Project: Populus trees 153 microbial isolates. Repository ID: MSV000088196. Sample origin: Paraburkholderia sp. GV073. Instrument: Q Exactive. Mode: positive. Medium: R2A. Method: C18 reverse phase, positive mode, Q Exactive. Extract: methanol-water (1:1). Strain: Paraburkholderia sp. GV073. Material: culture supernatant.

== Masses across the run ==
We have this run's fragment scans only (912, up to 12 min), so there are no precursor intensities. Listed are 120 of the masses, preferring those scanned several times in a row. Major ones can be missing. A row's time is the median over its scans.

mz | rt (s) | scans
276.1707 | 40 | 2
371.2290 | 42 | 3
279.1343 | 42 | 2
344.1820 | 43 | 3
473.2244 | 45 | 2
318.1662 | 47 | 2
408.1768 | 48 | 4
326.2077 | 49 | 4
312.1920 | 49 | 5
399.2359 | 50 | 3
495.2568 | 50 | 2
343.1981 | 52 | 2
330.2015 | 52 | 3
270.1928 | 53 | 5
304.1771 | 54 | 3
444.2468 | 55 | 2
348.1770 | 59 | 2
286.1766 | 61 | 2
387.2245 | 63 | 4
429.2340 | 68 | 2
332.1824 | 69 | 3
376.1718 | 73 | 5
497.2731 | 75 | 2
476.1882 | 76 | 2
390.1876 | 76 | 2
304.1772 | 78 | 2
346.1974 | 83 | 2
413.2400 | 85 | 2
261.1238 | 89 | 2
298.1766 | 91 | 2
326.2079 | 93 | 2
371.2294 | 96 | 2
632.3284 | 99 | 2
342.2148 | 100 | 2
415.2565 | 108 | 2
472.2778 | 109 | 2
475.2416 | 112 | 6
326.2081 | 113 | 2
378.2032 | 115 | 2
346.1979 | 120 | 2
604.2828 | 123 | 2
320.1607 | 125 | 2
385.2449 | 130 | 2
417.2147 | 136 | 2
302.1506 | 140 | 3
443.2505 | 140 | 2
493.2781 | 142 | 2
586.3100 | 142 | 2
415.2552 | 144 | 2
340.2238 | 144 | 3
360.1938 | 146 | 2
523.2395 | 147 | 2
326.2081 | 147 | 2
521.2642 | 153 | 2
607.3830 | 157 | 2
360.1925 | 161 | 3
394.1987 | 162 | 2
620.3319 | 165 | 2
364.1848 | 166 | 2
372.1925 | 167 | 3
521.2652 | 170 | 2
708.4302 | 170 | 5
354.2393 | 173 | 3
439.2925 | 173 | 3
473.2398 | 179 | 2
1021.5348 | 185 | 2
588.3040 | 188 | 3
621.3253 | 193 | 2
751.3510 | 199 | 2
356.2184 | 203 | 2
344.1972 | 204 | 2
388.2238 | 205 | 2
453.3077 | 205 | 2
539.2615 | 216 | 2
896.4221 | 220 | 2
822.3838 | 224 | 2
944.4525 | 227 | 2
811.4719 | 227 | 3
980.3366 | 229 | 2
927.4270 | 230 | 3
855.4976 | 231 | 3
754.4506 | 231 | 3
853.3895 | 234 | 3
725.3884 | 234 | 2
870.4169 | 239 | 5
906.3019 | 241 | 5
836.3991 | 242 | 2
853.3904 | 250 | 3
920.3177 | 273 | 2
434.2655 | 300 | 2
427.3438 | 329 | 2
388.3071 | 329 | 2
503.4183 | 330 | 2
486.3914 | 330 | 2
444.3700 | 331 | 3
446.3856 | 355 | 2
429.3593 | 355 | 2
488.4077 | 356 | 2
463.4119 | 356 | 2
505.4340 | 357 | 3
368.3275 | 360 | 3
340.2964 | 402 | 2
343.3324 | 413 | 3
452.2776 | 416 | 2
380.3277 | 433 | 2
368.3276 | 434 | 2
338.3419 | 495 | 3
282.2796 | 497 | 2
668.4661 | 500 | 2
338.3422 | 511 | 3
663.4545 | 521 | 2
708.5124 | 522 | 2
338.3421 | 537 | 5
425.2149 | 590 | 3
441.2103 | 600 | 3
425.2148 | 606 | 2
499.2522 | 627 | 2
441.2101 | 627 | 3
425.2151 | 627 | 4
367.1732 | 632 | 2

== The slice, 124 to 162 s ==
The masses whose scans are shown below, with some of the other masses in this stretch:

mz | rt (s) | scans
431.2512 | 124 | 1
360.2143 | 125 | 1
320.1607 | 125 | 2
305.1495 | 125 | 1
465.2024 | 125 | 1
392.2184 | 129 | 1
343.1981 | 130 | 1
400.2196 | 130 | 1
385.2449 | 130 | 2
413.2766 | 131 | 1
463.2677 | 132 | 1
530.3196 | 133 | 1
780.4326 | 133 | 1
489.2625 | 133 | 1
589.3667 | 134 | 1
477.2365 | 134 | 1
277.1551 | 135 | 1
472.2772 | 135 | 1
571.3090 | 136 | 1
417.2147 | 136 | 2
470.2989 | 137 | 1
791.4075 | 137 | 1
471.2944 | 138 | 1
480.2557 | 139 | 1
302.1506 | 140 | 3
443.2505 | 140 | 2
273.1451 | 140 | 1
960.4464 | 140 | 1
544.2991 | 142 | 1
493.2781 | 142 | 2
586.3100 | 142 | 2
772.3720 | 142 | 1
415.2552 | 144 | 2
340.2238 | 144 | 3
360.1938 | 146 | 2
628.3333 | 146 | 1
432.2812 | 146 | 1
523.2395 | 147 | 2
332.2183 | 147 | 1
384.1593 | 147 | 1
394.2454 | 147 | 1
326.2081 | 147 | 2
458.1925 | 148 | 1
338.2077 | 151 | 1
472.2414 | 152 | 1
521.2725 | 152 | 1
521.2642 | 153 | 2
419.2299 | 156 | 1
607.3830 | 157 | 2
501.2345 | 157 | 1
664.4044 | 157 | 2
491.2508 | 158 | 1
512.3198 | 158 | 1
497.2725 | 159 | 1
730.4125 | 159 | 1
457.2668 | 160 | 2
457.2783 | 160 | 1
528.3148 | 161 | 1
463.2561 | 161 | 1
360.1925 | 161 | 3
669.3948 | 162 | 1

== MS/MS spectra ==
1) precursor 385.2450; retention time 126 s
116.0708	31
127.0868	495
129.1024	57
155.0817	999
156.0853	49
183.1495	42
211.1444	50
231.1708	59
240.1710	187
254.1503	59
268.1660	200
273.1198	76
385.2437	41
Likely formula C18H32N4O5 ([M+H]+, ion C18H33N4O5+). Likely class: Polypeptides.
Peak formulas, by exact mass: 385.2437 = C18H33N4O5+ precursor | 273.1198 = C10H17N4O5+ (loss of C8H16) | 268.1660 = C13H22N3O3+ (loss of C5H11NO2) | 254.1503 = C12H20N3O3+ (loss of C6H13NO2) | 240.1710 = C12H22N3O2+ (loss of C6H11NO3) | 231.1708 = C11H23N2O3+ (loss of C7H10N2O2) | 211.1444 = C11H19N2O2+ (loss of C7H14N2O3) | 183.1495 = C10H19N2O+ | 155.0817 = C7H11N2O2+ | 127.0868 = C6H11N2O+

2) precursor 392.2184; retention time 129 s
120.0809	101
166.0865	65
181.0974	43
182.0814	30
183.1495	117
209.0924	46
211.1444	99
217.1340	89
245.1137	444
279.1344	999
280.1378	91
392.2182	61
Tentatively Ile-Pro-Tyr, CCC(C)C(N)C(=O)N1CCCC1C(=O)NC(Cc1ccc(O)cc1)C(=O)O or a related isomer (C20H29N3O5, [M+H]+). Likely class: Carboxylic acids and derivatives.
Peak formulas, by exact mass: 392.2182 = C20H30N3O5+ precursor | 279.1344 = C14H19N2O4+ (loss of C6H11NO) | 245.1137 = C10H17N2O5+ (loss of C10H13N) | 217.1340 = C13H17N2O+ (loss of C7H13NO4) | 211.1444 = C11H19N2O2+ (loss of C9H11NO3) | 209.0924 = C10H13N2O3+ (loss of C10H17NO2) | 183.1495 = C10H19N2O+ | 181.0974 = C9H13N2O2+ | 166.0865 = C9H12NO2+ | 120.0809 = C8H10N+
Ranked candidates for C20H29N3O5 [M+H]+: Ile-Pro-Tyr, CCC(C)C(N)C(=O)N1CCCC1C(=O)NC(Cc1ccc(O)cc1)C(=O)O (0.16) | Leu-Pro-Tyr, CC(C)CC(N)C(=O)N1CCCC1C(=O)NC(Cc1ccc(O)cc1)C(=O)O (0.11) | other (0.73)

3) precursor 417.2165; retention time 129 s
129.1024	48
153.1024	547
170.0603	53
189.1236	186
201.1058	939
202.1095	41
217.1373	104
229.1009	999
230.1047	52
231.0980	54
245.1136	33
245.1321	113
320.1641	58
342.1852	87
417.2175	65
Likely formula C18H32N4O5S ([M+H]+, ion C18H33N4O5S+).
Peak formulas, by exact mass: 417.2175 = C18H33N4O5S+ precursor | 342.1852 = C16H28N3O3S+ (loss of C2H5NO2) | 320.1641 = C13H26N3O4S+ (loss of C5H7NO) | 245.1321 = C11H21N2O2S+ (loss of C7H12N2O3) | 231.0980 = C9H15N2O5+ (loss of C9H18N2S) | 217.1373 = C10H21N2OS+ | 201.1058 = C9H17N2OS+ | 189.1236 = C8H17N2O3+ | 153.1024 = C8H13N2O+

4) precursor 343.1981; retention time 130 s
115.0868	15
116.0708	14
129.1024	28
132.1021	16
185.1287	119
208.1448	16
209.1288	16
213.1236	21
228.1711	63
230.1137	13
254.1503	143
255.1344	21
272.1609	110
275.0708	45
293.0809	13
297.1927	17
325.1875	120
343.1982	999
Tentative composition C15H27N4O5+.
Peak formulas, by exact mass: 343.1982 = C15H27N4O5+ precursor | 325.1875 = C15H25N4O4+ (loss of H2O) | 297.1927 = C14H25N4O3+ (loss of CH2O2) | 272.1609 = C12H22N3O4+ (loss of C3H5NO) | 255.1344 = C12H19N2O4+ (loss of C3H8N2O) | 254.1503 = C12H20N3O3+ (loss of C3H7NO2) | 230.1137 = C9H16N3O4+ (loss of C6H11NO) | 228.1711 = C11H22N3O2+ (loss of C4H5NO3) | 213.1236 = C10H17N2O3+ (loss of C5H10N2O2) | 209.1288 = C11H17N2O2+ (loss of C4H10N2O3) | 208.1448 = C11H18N3O+ (loss of C4H9NO4) | 185.1287 = C9H17N2O2+ (loss of C6H10N2O3) | 132.1021 = C6H14NO2+ | 116.0708 = C5H10NO2+ | 115.0868 = C5H11N2O+

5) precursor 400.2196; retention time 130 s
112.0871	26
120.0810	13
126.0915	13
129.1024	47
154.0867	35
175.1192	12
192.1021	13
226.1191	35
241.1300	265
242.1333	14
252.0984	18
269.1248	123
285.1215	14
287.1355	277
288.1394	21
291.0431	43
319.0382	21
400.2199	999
Tentative composition C17H30N5O6+. Another ion of the same compound would help confirm this.
Peak formulas, by exact mass: 400.2199 = C17H30N5O6+ precursor | 287.1355 = C11H19N4O5+ (loss of C6H11NO) | 269.1248 = C11H17N4O4+ (loss of C6H13NO2) | 252.0984 = C11H14N3O4+ (loss of C6H16N2O2) | 241.1300 = C10H17N4O3+ (loss of C7H13NO3) | 226.1191 = C10H16N3O3+ (loss of C7H14N2O3) | 192.1021 = C11H14NO2+ | 175.1192 = C6H15N4O2+ | 154.0867 = C8H12NO2+ | 126.0915 = C7H12NO+ | 120.0810 = C8H10N+ | 112.0871 = C5H10N3+

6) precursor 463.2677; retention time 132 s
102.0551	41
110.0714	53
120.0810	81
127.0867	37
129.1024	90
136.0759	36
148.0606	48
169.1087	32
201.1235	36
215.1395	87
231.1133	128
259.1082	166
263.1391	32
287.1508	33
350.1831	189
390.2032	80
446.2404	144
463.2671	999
Tentative composition C22H35N6O5+. This scan alone may not settle the call.
Peak formulas, by exact mass: 463.2671 = C22H35N6O5+ precursor | 446.2404 = C22H32N5O5+ (loss of NH3) | 390.2032 = C20H28N3O5+ (loss of C2H7N3) | 350.1831 = C16H24N5O4+ (loss of C6H11NO) | 287.1508 = C15H19N4O2+ (loss of C7H16N2O3) | 263.1391 = C14H19N2O3+ | 259.1082 = C14H15N2O3+ | 231.1133 = C13H15N2O2+ | 215.1395 = C10H19N2O3+ | 201.1235 = C9H17N2O3+ | 169.1087 = C7H13N4O+ | 148.0606 = C5H10NO4+ | 136.0759 = C8H10NO+ | 127.0867 = C6H11N2O+ | 120.0810 = C8H10N+ | 110.0714 = C5H8N3+ | 102.0551 = C4H8NO2+

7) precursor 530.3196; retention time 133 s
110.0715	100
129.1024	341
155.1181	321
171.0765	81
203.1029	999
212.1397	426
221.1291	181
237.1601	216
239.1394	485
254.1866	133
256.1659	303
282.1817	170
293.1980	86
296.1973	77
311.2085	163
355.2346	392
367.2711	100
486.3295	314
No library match. Formula candidates: C27H45N3NaO6+, score 0.12. Mass differences fit CO2 to 486.3295. Small ions: 171.0765 C7H11N2O3+, 155.1181 C8H15N2O+, 110.0715 C5H8N3+.

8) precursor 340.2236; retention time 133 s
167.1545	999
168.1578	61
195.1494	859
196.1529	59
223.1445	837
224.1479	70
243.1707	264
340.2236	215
Tentative composition C17H30N3O4+.
Peak formulas, by exact mass: 340.2236 = C17H30N3O4+ precursor | 243.1707 = C12H23N2O3+ (loss of C5H7NO) | 223.1445 = C12H19N2O2+ (loss of C5H11NO2) | 195.1494 = C11H19N2O+ (loss of C6H11NO3) | 167.1545 = C10H19N2+ (loss of C7H11NO4)

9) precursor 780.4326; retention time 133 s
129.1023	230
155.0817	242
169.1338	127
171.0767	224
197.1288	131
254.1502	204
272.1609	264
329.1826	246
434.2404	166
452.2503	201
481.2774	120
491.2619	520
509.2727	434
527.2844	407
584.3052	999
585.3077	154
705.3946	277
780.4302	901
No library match. Formula: undetermined. Small ions: 171.0767 C7H11N2O3+, 169.1338 C9H17N2O+, 155.0817 C7H11N2O2+.

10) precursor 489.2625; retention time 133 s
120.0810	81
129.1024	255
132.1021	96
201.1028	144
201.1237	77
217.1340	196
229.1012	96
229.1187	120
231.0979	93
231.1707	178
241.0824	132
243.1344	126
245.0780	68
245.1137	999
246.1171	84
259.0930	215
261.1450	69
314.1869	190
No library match. Formula candidates: C23H41N2O7S+, score 0.48. Small ions: 132.1021 C6H14NO2+, 120.0810 C8H10N+.

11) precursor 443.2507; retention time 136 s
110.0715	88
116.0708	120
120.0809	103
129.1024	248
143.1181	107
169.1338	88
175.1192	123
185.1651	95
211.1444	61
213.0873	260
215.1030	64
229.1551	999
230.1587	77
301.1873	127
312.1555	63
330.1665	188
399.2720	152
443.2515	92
Likely formula C20H34N4O7 ([M+H]+, ion C20H35N4O7+).
Peak formulas, by exact mass: 443.2515 = C20H35N4O7+ precursor | 330.1665 = C14H24N3O6+ (loss of C6H11NO) | 312.1555 = C14H22N3O5+ (loss of C6H13NO2) | 301.1873 = C13H25N4O4+ (loss of C7H10O3) | 229.1551 = C11H21N2O3+ | 215.1030 = C9H15N2O4+ | 213.0873 = C9H13N2O4+ | 211.1444 = C11H19N2O2+ | 185.1651 = C10H21N2O+ | 175.1192 = C6H15N4O2+ | 169.1338 = C9H17N2O+ | 143.1181 = C7H15N2O+ | 120.0809 = C8H10N+ | 116.0708 = C5H10NO2+ | 110.0715 = C5H8N3+

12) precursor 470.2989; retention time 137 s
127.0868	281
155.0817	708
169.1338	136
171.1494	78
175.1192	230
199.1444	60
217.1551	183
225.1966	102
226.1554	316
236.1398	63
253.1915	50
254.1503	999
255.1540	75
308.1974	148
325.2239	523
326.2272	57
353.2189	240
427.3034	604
Likely formula C22H39N5O6 ([M+H]+, ion C22H40N5O6+).
Peak formulas, by exact mass: 353.2189 = C17H29N4O4+ (loss of C5H11NO2) | 325.2239 = C16H29N4O3+ (loss of C6H11NO3) | 308.1974 = C16H26N3O3+ (loss of C6H14N2O3) | 254.1503 = C12H20N3O3+ | 253.1915 = C14H25N2O2+ | 236.1398 = C12H18N3O2+ | 226.1554 = C11H20N3O2+ | 225.1966 = C13H25N2O+ | 217.1551 = C10H21N2O3+ | 199.1444 = C10H19N2O2+ | 175.1192 = C6H15N4O2+ | 171.1494 = C9H19N2O+ | 169.1338 = C9H17N2O+ | 155.0817 = C7H11N2O2+ | 127.0868 = C6H11N2O+
Ranked candidates for C22H39N5O6 [M+H]+: CC(C)C(NC(=O)C(NC(=O)C(NC(=O)C1CCCN1C(=O)CN)C(C)C)C(C)C)C(=O)O (in silico) (0.12) | other (0.88)

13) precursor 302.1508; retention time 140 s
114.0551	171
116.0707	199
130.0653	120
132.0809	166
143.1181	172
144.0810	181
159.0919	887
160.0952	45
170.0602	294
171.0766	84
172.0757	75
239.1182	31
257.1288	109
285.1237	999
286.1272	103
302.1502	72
Tentative: trp-pro (C16H19N3O3, [M+H]+), NC(Cc1c[nH]c2ccccc12)C(=O)N1CCCC1C(=O)O, or a close isomer. (Organic acids and derivatives / Carboxylic acids and derivatives).
Peak formulas, by exact mass: 302.1502 = C16H20N3O3+ precursor | 285.1237 = C16H17N2O3+ (loss of NH3) | 257.1288 = C15H17N2O2+ (loss of CH3NO) | 170.0602 = C11H8NO+ (loss of C5H12N2O2) | 159.0919 = C10H11N2+ (loss of C6H9NO3) | 144.0810 = C10H10N+ (loss of C6H10N2O3) | 132.0809 = C9H10N+ (loss of C7H10N2O3)

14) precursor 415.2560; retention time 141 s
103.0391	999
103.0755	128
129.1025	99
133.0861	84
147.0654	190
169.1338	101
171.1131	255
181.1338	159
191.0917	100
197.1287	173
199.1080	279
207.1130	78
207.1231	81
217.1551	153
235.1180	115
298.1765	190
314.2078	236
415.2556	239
Likely formula C19H34N4O6 ([M+H]+, ion C19H35N4O6+).
Peak formulas, by exact mass: 415.2556 = C19H35N4O6+ precursor | 314.2078 = C15H28N3O4+ (loss of C4H7NO2) | 298.1765 = C14H24N3O4+ (loss of C5H11NO2) | 235.1180 = C10H19O6+ (loss of C9H16N4) | 217.1551 = C10H21N2O3+ (loss of C9H14N2O3) | 207.1231 = C9H19O5+ | 207.1130 = C11H15N2O2+ | 199.1080 = C9H15N2O3+ | 197.1287 = C10H17N2O2+ | 191.0917 = C8H15O5+ | 181.1338 = C10H17N2O+ | 171.1131 = C8H15N2O2+ | 169.1338 = C9H17N2O+ | 147.0654 = C6H11O4+ | 133.0861 = C6H13O3+ | 103.0755 = C5H11O2+ | 103.0391 = C4H7O3+

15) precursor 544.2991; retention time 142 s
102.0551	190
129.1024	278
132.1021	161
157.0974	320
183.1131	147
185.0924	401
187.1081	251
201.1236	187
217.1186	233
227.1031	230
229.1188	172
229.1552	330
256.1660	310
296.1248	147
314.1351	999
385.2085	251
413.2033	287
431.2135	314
Likely formula C24H41N5O9 ([M+H]+, ion C24H42N5O9+).
Peak formulas, by exact mass: 431.2135 = C18H31N4O8+ (loss of C6H11NO) | 413.2033 = C18H29N4O7+ (loss of C6H13NO2) | 385.2085 = C17H29N4O6+ (loss of C7H13NO3) | 314.1351 = C13H20N3O6+ | 296.1248 = C13H18N3O5+ | 256.1660 = C12H22N3O3+ | 229.1552 = C11H21N2O3+ | 229.1188 = C10H17N2O4+ | 227.1031 = C10H15N2O4+ | 217.1186 = C9H17N2O4+ | 201.1236 = C9H17N2O3+ | 187.1081 = C8H15N2O3+ | 185.0924 = C8H13N2O3+ | 183.1131 = C9H15N2O2+ | 157.0974 = C7H13N2O2+ | 132.1021 = C6H14NO2+ | 102.0551 = C4H8NO2+
Ranked candidates for C24H41N5O9 [M+H]+: CC(C)CC(NC(=O)C(NC(=O)C(CCC(=O)O)NC(=O)C1CCCN1C(=O)C(N)CO)C(C)C)C(=O)O (in silico) (0.10) | CCC(C)C(NC(=O)C(NC(=O)C(CCC(=O)O)NC(=O)C1CCCN1C(=O)C(N)CO)C(C)C)C(=O)O (in silico) (0.05) | other (0.85)

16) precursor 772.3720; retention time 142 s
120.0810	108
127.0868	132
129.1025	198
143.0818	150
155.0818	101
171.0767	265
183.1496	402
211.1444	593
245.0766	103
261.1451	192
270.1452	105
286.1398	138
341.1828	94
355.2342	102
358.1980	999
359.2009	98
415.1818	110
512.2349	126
Likely formula C33H53N7O14 ([M+H]+, ion C33H54N7O14+). Likely class: Polypeptides. This scan alone may not settle the call.
Peak formulas, by exact mass: 341.1828 = C15H25N4O5+ | 286.1398 = C12H20N3O5+ | 270.1452 = C12H20N3O4+ | 245.0766 = C9H13N2O6+ | 211.1444 = C11H19N2O2+ | 183.1496 = C10H19N2O+ | 171.0767 = C7H11N2O3+ | 155.0818 = C7H11N2O2+ | 143.0818 = C6H11N2O2+ | 127.0868 = C6H11N2O+ | 120.0810 = C8H10N+

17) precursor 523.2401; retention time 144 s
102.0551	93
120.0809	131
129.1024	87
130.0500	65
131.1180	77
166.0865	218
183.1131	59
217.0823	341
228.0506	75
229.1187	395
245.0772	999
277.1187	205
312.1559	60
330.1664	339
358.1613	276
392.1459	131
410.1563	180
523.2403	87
Likely formula C24H34N4O9 ([M+H]+, ion C24H35N4O9+).
Peak formulas, by exact mass: 523.2403 = C24H35N4O9+ precursor | 410.1563 = C18H24N3O8+ (loss of C6H11NO) | 392.1459 = C18H22N3O7+ (loss of C6H13NO2) | 358.1613 = C15H24N3O7+ (loss of C9H11NO2) | 330.1664 = C14H24N3O6+ (loss of C10H11NO3) | 312.1559 = C14H22N3O5+ | 277.1187 = C14H17N2O4+ | 245.0772 = C9H13N2O6+ | 229.1187 = C10H17N2O4+ | 228.0506 = C9H10NO6+ | 217.0823 = C8H13N2O5+ | 183.1131 = C9H15N2O2+ | 166.0865 = C9H12NO2+ | 131.1180 = C6H15N2O+ | 130.0500 = C5H8NO3+ | 120.0809 = C8H10N+ | 102.0551 = C4H8NO2+

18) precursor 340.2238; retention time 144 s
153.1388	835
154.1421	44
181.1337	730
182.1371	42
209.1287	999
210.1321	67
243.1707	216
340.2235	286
Likely formula C17H29N3O4 ([M+H]+, ion C17H30N3O4+).
Peak formulas, by exact mass: 340.2235 = C17H30N3O4+ precursor | 243.1707 = C12H23N2O3+ (loss of C5H7NO) | 209.1287 = C11H17N2O2+ (loss of C6H13NO2) | 181.1337 = C10H17N2O+ (loss of C7H13NO3) | 153.1388 = C9H17N2+ (loss of C8H13NO4)

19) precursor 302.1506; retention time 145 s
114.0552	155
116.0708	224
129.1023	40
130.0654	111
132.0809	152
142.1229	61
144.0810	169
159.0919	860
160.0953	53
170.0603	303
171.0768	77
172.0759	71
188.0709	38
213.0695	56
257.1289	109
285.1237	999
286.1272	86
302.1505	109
Level 3: C16H19N3O3 | [M+H]+ | trp-pro or isomer | NC(Cc1c[nH]c2ccccc12)C(=O)N1CCCC1C(=O)O. (Organic acids and derivatives / Carboxylic acids and derivatives).
Peak formulas, by exact mass: 302.1505 = C16H20N3O3+ precursor | 285.1237 = C16H17N2O3+ (loss of NH3) | 257.1289 = C15H17N2O2+ (loss of CH3NO) | 170.0603 = C11H8NO+ (loss of C5H12N2O2) | 159.0919 = C10H11N2+ (loss of C6H9NO3) | 144.0810 = C10H10N+ (loss of C6H10N2O3) | 132.0809 = C9H10N+ (loss of C7H10N2O3)

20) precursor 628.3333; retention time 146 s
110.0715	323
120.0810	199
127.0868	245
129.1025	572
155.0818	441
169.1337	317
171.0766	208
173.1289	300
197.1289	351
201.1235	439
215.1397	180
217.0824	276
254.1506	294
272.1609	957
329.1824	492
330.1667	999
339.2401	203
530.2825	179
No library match. Formula: undetermined. Small ions: 173.1289 C8H17N2O2+, 171.0766 C7H11N2O3+, 169.1337 C9H17N2O+, 155.0818 C7H11N2O2+, 127.0868 C6H11N2O+, 120.0810 C8H10N+, 110.0715 C5H8N3+. Commonly read as 120.0810 (phenylalanine immonium), 110.0715 (histidine immonium), though other structures fit.

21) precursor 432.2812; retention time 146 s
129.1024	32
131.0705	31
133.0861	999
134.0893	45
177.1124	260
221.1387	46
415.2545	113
Appears at about the same time as scan 14, and together they fit one molecule, C19H34N4O6, as [M+H]+ there and [M+NH4]+ here. Without that clue: Nonaethylene glycol, OCCOCCOCCOCCOCCOCCOCCOCCOCCO; C18H38O10, [M+NH4]+. No standard was run. Likely class: Organooxygen compounds.
Peak formulas, by exact mass: 415.2545 = C18H39O10+ (loss of NH3) | 221.1387 = C10H21O5+ (*CCOCCOCCOCCOCCO) | 177.1124 = C8H17O4+ (*CCOCCOCCOCCO) | 133.0861 = C6H13O3+ (*CCOCCOCCO)
Ranked candidates for C18H38O10 [M+NH4]+: Nonaethylene glycol, OCCOCCOCCOCCOCCOCCOCCOCCOCCO (0.92) | other (0.08)

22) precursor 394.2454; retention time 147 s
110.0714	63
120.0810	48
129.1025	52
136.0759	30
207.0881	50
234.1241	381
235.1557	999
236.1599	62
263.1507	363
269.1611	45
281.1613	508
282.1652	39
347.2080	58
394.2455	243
Formula only (level 4): C19H31N5O4, [M+H]+.
Peak formulas, by exact mass: 394.2455 = C19H32N5O4+ precursor | 347.2080 = C18H27N4O3+ (loss of CH5NO) | 281.1613 = C13H21N4O3+ (loss of C6H11NO) | 269.1611 = C12H21N4O3+ (loss of C7H11NO) | 263.1507 = C13H19N4O2+ (loss of C6H13NO2) | 235.1557 = C12H19N4O+ (loss of C7H13NO3) | 234.1241 = C12H16N3O2+ (loss of C7H16N2O2) | 207.0881 = C9H11N4O2+ (loss of C10H21NO2) | 120.0810 = C8H10N+ | 110.0714 = C5H8N3+

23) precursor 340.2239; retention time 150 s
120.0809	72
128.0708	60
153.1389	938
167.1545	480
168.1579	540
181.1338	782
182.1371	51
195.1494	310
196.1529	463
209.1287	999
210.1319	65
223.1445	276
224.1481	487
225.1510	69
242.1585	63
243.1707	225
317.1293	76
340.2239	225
Likely formula C17H29N3O4 ([M+H]+, ion C17H30N3O4+).
Peak formulas, by exact mass: 340.2239 = C17H30N3O4+ precursor | 243.1707 = C12H23N2O3+ (loss of C5H7NO) | 223.1445 = C12H19N2O2+ (loss of C5H11NO2) | 209.1287 = C11H17N2O2+ (loss of C6H13NO2) | 195.1494 = C11H19N2O+ (loss of C6H11NO3) | 181.1338 = C10H17N2O+ (loss of C7H13NO3) | 167.1545 = C10H19N2+ (loss of C7H11NO4) | 153.1389 = C9H17N2+ (loss of C8H13NO4) | 128.0708 = C6H10NO2+ | 120.0809 = C8H10N+

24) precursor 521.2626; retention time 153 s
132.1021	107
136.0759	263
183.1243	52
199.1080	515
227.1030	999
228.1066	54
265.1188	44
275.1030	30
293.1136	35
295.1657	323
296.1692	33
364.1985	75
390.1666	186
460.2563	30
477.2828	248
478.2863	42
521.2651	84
Likely formula C25H36N4O8 ([M+H]+, ion C25H37N4O8+). Likely class: Polypeptides.
Peak formulas, by exact mass: 521.2651 = C25H37N4O8+ precursor | 390.1666 = C19H24N3O6+ (loss of C6H13NO2) | 295.1657 = C15H23N2O4+ | 265.1188 = C13H17N2O4+ | 227.1030 = C10H15N2O4+ | 199.1080 = C9H15N2O3+ | 183.1243 = C8H15N4O+ | 136.0759 = C8H10NO+ | 132.1021 = C6H14NO2+

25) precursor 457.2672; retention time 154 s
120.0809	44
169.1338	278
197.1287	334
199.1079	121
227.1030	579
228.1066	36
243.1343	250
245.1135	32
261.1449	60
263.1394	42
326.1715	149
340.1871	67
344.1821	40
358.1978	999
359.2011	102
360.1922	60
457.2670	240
Likely formula C21H36N4O7 ([M+H]+, ion C21H37N4O7+).
Peak formulas, by exact mass: 457.2670 = C21H37N4O7+ precursor | 360.1922 = C19H26N3O4+ | 358.1978 = C16H28N3O6+ (loss of C5H9NO) | 340.1871 = C16H26N3O5+ (loss of C5H11NO2) | 326.1715 = C15H24N3O5+ (loss of C6H13NO2) | 263.1394 = C14H19N2O3+ (loss of C7H18N2O4) | 261.1449 = C11H21N2O5+ (loss of C10H16N2O2) | 243.1343 = C11H19N2O4+ | 227.1030 = C10H15N2O4+ | 199.1079 = C9H15N2O3+ | 197.1287 = C10H17N2O2+ | 169.1338 = C9H17N2O+ | 120.0809 = C8H10N+

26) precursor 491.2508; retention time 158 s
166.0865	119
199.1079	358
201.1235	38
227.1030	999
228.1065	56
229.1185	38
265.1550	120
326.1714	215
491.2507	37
Likely formula C24H34N4O7 ([M+H]+, ion C24H35N4O7+).
Peak formulas, by exact mass: 491.2507 = C24H35N4O7+ precursor | 326.1714 = C15H24N3O5+ (loss of C9H11NO2) | 265.1550 = C14H21N2O3+ | 227.1030 = C10H15N2O4+ | 199.1079 = C9H15N2O3+ | 166.0865 = C9H12NO2+
Ranked candidates for C24H34N4O7 [M+H]+: CC(C)C(NC(=O)C(CCC(=O)O)NC(=O)C1CCCN1)C(=O)NC(Cc1ccccc1)C(=O)O (in silico) (0.13) | other (0.87)

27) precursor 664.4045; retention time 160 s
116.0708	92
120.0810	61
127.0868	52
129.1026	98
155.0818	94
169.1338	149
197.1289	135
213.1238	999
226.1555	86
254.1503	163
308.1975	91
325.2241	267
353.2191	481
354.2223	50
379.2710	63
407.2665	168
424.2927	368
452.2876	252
Likely formula C32H53N7O8 ([M+H]+, ion C32H54N7O8+). Likely class: Polypeptides.
Peak formulas, by exact mass: 452.2876 = C22H38N5O5+ | 424.2927 = C21H38N5O4+ | 407.2665 = C21H35N4O4+ | 379.2710 = C20H35N4O3+ | 353.2191 = C17H29N4O4+ | 325.2241 = C16H29N4O3+ | 308.1975 = C16H26N3O3+ | 254.1503 = C12H20N3O3+ | 226.1555 = C11H20N3O2+ | 213.1238 = C10H17N2O3+ | 197.1289 = C10H17N2O2+ | 169.1338 = C9H17N2O+ | 155.0818 = C7H11N2O2+ | 127.0868 = C6H11N2O+ | 120.0810 = C8H10N+ | 116.0708 = C5H10NO2+

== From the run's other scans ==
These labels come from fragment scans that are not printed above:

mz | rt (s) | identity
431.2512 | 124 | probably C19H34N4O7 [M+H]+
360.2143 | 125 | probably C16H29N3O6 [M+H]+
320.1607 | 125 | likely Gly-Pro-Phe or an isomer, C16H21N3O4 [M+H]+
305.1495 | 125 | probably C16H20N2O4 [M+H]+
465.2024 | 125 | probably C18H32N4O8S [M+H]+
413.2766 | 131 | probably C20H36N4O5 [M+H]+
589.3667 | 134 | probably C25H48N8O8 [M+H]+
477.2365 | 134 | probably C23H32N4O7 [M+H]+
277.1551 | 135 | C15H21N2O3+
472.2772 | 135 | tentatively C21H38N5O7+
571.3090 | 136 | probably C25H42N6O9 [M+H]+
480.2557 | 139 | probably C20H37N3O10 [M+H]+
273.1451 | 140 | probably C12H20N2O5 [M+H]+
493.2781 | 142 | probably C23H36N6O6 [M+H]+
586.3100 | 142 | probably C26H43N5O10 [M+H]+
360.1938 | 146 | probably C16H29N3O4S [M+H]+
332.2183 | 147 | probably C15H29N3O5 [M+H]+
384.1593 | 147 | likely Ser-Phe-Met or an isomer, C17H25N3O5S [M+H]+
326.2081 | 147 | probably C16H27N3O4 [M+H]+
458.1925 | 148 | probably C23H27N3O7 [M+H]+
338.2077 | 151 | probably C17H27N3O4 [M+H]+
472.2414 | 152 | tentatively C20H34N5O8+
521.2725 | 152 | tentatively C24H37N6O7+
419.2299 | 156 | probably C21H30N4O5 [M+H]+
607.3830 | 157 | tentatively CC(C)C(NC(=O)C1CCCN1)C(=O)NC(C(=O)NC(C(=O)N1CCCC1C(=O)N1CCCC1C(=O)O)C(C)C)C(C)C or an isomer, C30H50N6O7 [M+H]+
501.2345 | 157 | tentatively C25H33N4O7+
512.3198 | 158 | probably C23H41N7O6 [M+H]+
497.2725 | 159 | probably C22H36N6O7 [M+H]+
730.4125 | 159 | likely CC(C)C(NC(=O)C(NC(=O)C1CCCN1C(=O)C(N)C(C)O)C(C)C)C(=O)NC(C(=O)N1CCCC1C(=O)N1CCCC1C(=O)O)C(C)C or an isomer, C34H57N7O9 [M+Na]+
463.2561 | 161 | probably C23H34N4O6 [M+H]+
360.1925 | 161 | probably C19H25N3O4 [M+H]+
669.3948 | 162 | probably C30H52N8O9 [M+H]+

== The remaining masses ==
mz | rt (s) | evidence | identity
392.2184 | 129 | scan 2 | tentatively Ile-Pro-Tyr or an isomer, C20H29N3O5 [M+H]+
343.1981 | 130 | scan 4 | tentatively C15H27N4O5+
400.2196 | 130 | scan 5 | tentatively C17H30N5O6+
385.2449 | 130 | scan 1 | probably C18H32N4O5 [M+H]+
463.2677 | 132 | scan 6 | tentatively C22H35N6O5+
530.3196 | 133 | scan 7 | unassigned
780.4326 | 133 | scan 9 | unassigned
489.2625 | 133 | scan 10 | unassigned
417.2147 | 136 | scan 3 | probably C18H32N4O5S [M+H]+
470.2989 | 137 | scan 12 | probably C22H39N5O6 [M+H]+
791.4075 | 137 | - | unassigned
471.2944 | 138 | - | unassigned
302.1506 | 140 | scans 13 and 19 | tentatively trp-pro or an isomer, C16H19N3O3 [M+H]+
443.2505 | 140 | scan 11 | probably C20H34N4O7 [M+H]+
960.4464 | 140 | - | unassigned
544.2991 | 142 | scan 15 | probably C24H41N5O9 [M+H]+
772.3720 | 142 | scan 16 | probably C33H53N7O14 [M+H]+
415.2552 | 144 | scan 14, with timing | probably C19H34N4O6 [M+H]+, though it may just be [M+H]+ of the molecule that gives 432.2812 (Nonaethylene glycol), usually a lab contaminant
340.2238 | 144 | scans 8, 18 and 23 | probably C17H29N3O4 [M+H]+
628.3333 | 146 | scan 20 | unassigned
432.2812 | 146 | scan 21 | Nonaethylene glycol, C18H38O10 [M+NH4]+, usually a lab contaminant
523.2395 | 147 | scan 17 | probably C24H34N4O9 [M+H]+
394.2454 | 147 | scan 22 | probably C19H31N5O4 [M+H]+
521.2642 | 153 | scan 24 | probably C25H36N4O8 [M+H]+
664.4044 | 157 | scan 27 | probably C32H53N7O8 [M+H]+
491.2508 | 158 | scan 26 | probably C24H34N4O7 [M+H]+
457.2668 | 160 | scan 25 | probably C21H36N4O7 [M+H]+
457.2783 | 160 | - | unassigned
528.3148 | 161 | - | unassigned